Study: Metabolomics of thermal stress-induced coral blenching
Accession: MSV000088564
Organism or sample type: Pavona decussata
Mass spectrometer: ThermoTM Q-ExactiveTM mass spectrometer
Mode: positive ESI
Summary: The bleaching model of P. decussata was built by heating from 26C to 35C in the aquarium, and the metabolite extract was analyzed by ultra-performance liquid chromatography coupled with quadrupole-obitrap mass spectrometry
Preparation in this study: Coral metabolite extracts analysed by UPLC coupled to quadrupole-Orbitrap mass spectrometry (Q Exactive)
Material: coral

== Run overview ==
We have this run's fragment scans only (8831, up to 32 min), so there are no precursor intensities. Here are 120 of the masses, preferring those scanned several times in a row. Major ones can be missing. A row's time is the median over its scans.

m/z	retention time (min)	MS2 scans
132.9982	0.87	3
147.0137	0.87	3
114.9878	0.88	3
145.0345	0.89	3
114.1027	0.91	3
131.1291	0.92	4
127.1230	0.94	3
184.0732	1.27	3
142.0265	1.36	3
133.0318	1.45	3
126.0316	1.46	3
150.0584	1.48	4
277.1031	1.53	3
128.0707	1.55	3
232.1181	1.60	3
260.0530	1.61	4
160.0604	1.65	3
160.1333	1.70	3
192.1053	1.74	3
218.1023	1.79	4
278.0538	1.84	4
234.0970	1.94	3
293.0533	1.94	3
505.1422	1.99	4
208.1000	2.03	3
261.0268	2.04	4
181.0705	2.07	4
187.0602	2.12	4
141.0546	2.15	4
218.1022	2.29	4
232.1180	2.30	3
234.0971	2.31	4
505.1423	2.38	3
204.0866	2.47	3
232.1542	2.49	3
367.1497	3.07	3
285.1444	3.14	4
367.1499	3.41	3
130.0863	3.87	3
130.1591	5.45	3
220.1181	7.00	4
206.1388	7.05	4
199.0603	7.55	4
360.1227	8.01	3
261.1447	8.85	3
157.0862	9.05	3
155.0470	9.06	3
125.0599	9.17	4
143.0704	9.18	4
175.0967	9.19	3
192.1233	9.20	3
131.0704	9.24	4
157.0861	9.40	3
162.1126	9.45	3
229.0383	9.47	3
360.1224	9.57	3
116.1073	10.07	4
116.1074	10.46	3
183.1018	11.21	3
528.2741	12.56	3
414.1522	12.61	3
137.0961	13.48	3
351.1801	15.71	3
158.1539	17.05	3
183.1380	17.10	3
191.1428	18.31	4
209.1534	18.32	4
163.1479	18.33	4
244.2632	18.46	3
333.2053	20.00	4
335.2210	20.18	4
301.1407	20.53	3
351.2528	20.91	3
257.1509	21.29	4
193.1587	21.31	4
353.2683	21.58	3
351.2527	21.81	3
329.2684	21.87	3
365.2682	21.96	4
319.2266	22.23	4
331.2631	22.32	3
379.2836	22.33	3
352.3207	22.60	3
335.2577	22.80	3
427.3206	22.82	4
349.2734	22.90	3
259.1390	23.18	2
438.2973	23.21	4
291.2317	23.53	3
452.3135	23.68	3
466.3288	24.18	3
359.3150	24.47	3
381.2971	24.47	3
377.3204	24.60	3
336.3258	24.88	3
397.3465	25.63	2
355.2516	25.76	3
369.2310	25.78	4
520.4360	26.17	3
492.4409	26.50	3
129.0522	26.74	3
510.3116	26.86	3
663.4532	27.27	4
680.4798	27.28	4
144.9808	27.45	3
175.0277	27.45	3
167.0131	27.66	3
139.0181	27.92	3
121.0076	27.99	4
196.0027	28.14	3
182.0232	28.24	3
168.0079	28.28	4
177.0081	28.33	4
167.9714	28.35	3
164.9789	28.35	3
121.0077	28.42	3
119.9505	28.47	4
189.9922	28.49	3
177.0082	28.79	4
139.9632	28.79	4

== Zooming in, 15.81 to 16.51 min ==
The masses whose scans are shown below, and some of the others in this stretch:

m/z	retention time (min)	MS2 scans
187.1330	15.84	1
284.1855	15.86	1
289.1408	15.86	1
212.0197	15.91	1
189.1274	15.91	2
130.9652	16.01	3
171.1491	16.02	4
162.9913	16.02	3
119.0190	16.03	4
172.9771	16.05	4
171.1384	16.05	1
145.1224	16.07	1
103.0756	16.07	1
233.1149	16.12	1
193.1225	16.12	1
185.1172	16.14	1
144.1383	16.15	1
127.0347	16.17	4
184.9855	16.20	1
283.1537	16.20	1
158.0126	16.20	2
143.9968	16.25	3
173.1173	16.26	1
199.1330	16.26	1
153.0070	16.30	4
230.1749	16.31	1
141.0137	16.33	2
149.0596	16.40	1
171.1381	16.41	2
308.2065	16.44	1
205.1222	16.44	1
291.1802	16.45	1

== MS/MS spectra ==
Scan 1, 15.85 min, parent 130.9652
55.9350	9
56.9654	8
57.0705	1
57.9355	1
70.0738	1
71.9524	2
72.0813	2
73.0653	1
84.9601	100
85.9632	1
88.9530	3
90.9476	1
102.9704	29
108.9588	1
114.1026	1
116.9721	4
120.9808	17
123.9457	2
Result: Likely inorganic or metal-containing ion.

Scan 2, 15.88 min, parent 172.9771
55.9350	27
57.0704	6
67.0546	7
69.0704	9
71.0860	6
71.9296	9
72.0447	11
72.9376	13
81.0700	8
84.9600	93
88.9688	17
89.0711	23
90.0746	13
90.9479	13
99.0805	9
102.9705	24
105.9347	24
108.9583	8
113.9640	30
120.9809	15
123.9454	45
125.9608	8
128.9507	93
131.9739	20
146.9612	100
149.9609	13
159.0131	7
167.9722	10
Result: Likely inorganic or metal-containing ion.

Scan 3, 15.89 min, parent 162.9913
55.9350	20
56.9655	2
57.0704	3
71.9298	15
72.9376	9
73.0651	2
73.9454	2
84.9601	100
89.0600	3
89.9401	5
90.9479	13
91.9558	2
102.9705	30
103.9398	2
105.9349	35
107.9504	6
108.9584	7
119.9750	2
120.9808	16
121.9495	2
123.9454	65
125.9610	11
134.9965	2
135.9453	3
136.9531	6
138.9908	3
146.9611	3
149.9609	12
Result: Likely inorganic or metal-containing ion.

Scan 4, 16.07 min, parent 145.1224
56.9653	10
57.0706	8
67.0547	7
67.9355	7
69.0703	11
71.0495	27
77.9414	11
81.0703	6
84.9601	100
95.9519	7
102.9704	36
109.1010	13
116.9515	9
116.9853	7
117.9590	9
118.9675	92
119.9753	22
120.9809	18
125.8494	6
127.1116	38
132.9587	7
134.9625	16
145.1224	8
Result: Ion C8H17O2+, likely [M+H]+ of C8H16O2; structure open. Some main peaks are unassigned, so the spectrum may be mixed.

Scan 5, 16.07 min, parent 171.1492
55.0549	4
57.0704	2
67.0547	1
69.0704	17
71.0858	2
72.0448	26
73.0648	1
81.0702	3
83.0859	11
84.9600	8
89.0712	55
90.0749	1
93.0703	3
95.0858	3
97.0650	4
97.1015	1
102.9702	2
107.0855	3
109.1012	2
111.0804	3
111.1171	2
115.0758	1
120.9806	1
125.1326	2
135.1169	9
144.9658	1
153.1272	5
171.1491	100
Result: [M+H]+ of C9H18N2O; best candidate, uncertain: 3-Cyclohexyl-1,1-dimethylurea, CN(C)C(=O)NC1CCCCC1.
Chance of each structure for C9H18N2O [M+H]+: 3-Cyclohexyl-1,1-dimethylurea, CN(C)C(=O)NC1CCCCC1 0.61; something else 0.39
Annotated peaks: 55.0549 = C4H7+; 69.0704 = C5H9+; 72.0448 = C3H6NO+ (C6H13N lost); 81.0702 = C6H9+ (C3H10N2O lost); 83.0859 = C6H11+ (C3H8N2O lost); 89.0712 = C3H9N2O+ (C6H10 lost); 93.0703 = C7H9+; 95.0858 = C7H11+ (C2H8N2O lost); 97.0650 = C6H9O+ (C3H10N2 lost); 107.0855 = C8H11+; 109.1012 = C8H13+ (CH6N2O lost); 111.0804 = C7H11O+ (C2H8N2 lost); 171.1491 = C9H19N2O+ precursor

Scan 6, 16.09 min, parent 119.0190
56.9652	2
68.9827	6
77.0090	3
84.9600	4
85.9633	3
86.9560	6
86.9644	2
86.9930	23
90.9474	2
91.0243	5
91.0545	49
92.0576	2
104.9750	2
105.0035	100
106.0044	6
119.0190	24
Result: Reads as magnesium adduct ion (MgC2H7O4+).

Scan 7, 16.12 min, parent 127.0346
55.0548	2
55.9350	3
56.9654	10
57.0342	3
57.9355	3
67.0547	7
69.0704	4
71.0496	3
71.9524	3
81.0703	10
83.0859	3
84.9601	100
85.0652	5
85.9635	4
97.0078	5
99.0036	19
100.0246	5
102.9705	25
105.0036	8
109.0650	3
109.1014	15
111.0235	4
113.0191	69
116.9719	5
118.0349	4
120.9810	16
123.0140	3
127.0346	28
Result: Neutral losses: C2H4 to 99.0036. Small ions: 67.0547 C5H7+. No confident formula. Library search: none.

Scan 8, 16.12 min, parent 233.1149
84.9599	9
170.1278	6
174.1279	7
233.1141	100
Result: Tentative composition C12H18NaO3+. A better scan would help confirm this.

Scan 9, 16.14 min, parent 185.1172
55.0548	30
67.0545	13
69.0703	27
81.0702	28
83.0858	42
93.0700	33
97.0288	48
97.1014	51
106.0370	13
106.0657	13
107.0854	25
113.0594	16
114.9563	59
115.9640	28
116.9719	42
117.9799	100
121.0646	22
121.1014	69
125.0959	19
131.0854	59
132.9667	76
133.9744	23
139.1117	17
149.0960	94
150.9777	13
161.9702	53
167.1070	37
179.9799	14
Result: Ion C10H17O3+, likely [M+H]+ of C10H16O3; structure open.
Annotated peaks: 55.0548 = C4H7+; 67.0545 = C5H7+; 69.0703 = C5H9+; 81.0702 = C6H9+; 83.0858 = C6H11+; 93.0700 = C7H9+ (C3H8O3 lost); 97.0288 = C5H5O2+ (C5H12O lost); 97.1014 = C7H13+ (C3H4O3 lost); 107.0854 = C8H11+ (C2H6O3 lost); 113.0594 = C6H9O2+ (C4H8O lost); 121.0646 = C8H9O+; 121.1014 = C9H13+ (CH2O2 + H2O lost); 125.0959 = C8H13O+ (C2H4O2 lost); 131.0854 = C10H11+ (3 H2O lost); 139.1117 = C9H15O+ (CH2O2 lost); 149.0960 = C10H13O+ (2 H2O lost); 167.1070 = C10H15O2+ (H2O lost)

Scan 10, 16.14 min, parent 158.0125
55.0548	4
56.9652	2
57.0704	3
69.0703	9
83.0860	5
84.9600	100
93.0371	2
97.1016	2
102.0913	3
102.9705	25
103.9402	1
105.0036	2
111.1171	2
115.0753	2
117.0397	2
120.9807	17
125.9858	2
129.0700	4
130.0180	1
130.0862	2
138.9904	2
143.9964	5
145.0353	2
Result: Reads as calcium adduct ion (CaC4H8NO3+).

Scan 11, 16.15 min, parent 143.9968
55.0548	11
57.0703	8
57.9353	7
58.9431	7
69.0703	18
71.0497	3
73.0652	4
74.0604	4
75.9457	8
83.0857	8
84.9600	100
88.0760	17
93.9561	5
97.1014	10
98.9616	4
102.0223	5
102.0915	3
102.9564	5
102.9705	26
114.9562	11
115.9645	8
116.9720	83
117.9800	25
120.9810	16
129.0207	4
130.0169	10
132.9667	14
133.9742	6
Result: Likely inorganic or metal-containing ion.

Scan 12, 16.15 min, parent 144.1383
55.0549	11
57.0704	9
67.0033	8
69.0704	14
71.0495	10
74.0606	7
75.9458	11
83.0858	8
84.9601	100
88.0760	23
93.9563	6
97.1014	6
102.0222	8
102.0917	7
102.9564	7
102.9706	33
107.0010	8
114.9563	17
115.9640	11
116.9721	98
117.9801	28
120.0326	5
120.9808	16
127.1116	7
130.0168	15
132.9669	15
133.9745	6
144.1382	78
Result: Ion C8H18NO+, likely [M+H]+ of C8H17NO; structure open. Some main peaks are unassigned, so the spectrum may be mixed.

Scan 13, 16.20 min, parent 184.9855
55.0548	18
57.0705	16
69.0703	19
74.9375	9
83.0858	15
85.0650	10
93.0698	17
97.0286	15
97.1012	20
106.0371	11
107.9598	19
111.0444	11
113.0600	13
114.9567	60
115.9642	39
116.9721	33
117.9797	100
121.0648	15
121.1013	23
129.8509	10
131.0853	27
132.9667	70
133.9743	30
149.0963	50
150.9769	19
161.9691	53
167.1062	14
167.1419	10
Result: Likely inorganic or metal-containing ion.

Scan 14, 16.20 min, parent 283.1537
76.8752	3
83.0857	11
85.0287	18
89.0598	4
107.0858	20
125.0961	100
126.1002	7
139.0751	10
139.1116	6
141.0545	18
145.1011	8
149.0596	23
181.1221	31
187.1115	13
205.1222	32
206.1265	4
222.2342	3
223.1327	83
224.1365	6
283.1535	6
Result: Ion C15H23O5+, likely [M+H]+ of C15H22O5; structure open.
Annotated peaks: 83.0857 = C6H11+; 85.0287 = C4H5O2+; 89.0598 = C4H9O2+; 107.0858 = C8H11+; 125.0961 = C8H13O+; 139.0751 = C8H11O2+; 139.1116 = C9H15O+; 141.0545 = C7H9O3+; 145.1011 = C11H13+; 149.0596 = C9H9O2+; 181.1221 = C11H17O2+; 187.1115 = C13H15O+; 205.1222 = C13H17O2+ (C2H6O3 lost); 223.1327 = C13H19O3+ (C2H4O2 lost); 283.1535 = C15H23O5+ precursor

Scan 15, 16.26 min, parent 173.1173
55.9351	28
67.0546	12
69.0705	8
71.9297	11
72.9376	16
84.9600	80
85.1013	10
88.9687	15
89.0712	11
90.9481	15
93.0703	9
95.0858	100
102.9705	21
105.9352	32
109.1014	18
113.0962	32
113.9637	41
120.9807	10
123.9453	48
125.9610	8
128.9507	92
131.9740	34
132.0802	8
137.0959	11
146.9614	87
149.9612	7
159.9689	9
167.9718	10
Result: Ion C9H17O3+, likely [M+H]+ of C9H16O3; structure open. Some main peaks are unassigned, so the spectrum may be mixed.

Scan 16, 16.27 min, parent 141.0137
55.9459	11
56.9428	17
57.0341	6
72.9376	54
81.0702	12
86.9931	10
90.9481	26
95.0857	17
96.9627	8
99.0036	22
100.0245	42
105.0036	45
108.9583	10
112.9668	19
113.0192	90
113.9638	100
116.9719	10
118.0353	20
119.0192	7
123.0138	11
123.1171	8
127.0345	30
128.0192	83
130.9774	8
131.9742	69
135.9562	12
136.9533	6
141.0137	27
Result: Likely inorganic or metal-containing ion. A better scan would help confirm this.

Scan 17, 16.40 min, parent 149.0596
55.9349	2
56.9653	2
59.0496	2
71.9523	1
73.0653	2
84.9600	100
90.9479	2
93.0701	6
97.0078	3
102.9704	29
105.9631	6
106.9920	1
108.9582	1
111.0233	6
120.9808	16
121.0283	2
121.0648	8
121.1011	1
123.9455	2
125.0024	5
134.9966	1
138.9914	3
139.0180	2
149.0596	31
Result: Composition C9H9O2+; not identified further. Some main peaks are unassigned, so the spectrum may be mixed.

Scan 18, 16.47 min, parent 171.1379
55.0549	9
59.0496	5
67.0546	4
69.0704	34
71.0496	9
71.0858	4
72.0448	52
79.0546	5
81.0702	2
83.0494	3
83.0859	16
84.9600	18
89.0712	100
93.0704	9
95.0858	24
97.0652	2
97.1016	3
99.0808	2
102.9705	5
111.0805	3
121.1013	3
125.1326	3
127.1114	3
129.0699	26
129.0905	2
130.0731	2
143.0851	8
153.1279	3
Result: Ion C10H19O2+, likely [M+H]+ of C10H18O2; structure open.

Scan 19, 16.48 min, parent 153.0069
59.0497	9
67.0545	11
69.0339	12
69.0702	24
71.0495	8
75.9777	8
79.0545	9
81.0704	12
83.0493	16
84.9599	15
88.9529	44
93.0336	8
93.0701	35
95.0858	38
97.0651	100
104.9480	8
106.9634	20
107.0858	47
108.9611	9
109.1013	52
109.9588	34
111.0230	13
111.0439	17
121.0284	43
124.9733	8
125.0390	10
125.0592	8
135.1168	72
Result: No confident formula. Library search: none.

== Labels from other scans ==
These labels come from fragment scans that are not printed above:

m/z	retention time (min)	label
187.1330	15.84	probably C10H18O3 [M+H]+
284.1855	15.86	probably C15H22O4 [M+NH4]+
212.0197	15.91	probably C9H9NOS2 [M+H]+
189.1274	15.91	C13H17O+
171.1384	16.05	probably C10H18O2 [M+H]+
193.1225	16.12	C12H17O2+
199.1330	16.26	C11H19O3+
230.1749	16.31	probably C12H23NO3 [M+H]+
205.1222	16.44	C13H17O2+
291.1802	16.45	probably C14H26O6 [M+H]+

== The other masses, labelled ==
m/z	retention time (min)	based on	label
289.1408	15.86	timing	probably [M+Na]+ of the molecule that gives 284.1855 (C15H22O4)
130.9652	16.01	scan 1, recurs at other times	probably an inorganic or metal-containing ion (perhaps background, or a peak's tail)
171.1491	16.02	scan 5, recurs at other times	tentatively 3-Cyclohexyl-1,1-dimethylurea, C9H18N2O [M+H]+ (perhaps background, or a peak's tail)
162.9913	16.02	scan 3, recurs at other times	probably an inorganic or metal-containing ion (perhaps background, or a peak's tail)
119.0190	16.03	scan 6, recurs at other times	probably a magnesium adduct ion (perhaps background, or a peak's tail)
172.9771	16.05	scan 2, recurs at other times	probably an inorganic or metal-containing ion (perhaps background, or a peak's tail)
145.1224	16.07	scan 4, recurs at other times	probably C8H16O2 [M+H]+ (the spectrum may be mixed) (perhaps background, or a peak's tail)
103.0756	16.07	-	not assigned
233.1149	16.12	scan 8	tentatively C12H18NaO3+
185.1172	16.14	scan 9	probably C10H16O3 [M+H]+
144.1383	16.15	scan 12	probably C8H17NO [M+H]+ (the spectrum may be mixed)
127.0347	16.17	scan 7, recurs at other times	not assigned (perhaps background, or a peak's tail)
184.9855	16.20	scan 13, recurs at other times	probably an inorganic or metal-containing ion (perhaps background, or a peak's tail)
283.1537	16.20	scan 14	probably C15H22O5 [M+H]+
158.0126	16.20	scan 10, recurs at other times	probably a calcium adduct ion (perhaps background, or a peak's tail)
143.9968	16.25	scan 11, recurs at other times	probably an inorganic or metal-containing ion (perhaps background, or a peak's tail)
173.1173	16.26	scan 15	probably C9H16O3 [M+H]+ (the spectrum may be mixed)
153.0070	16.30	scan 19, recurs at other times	not assigned (perhaps background, or a peak's tail)
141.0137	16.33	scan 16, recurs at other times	probably an inorganic or metal-containing ion (perhaps background, or a peak's tail)
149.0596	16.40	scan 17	probably C9H9O2+ (the spectrum may be mixed)
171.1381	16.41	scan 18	probably C10H18O2 [M+H]+
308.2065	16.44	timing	probably [M+NH4]+ of the molecule that gives 291.1802 (C14H26O6)

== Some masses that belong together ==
- At 15.86 min, 2 masses probably come from one molecule, C15H22O4: 284.1855 [M+NH4]+ and 289.1408 [M+Na]+.
- At 16.45 min, 2 masses probably come from one molecule, C14H26O6: 291.1802 [M+H]+ and 308.2065 [M+NH4]+.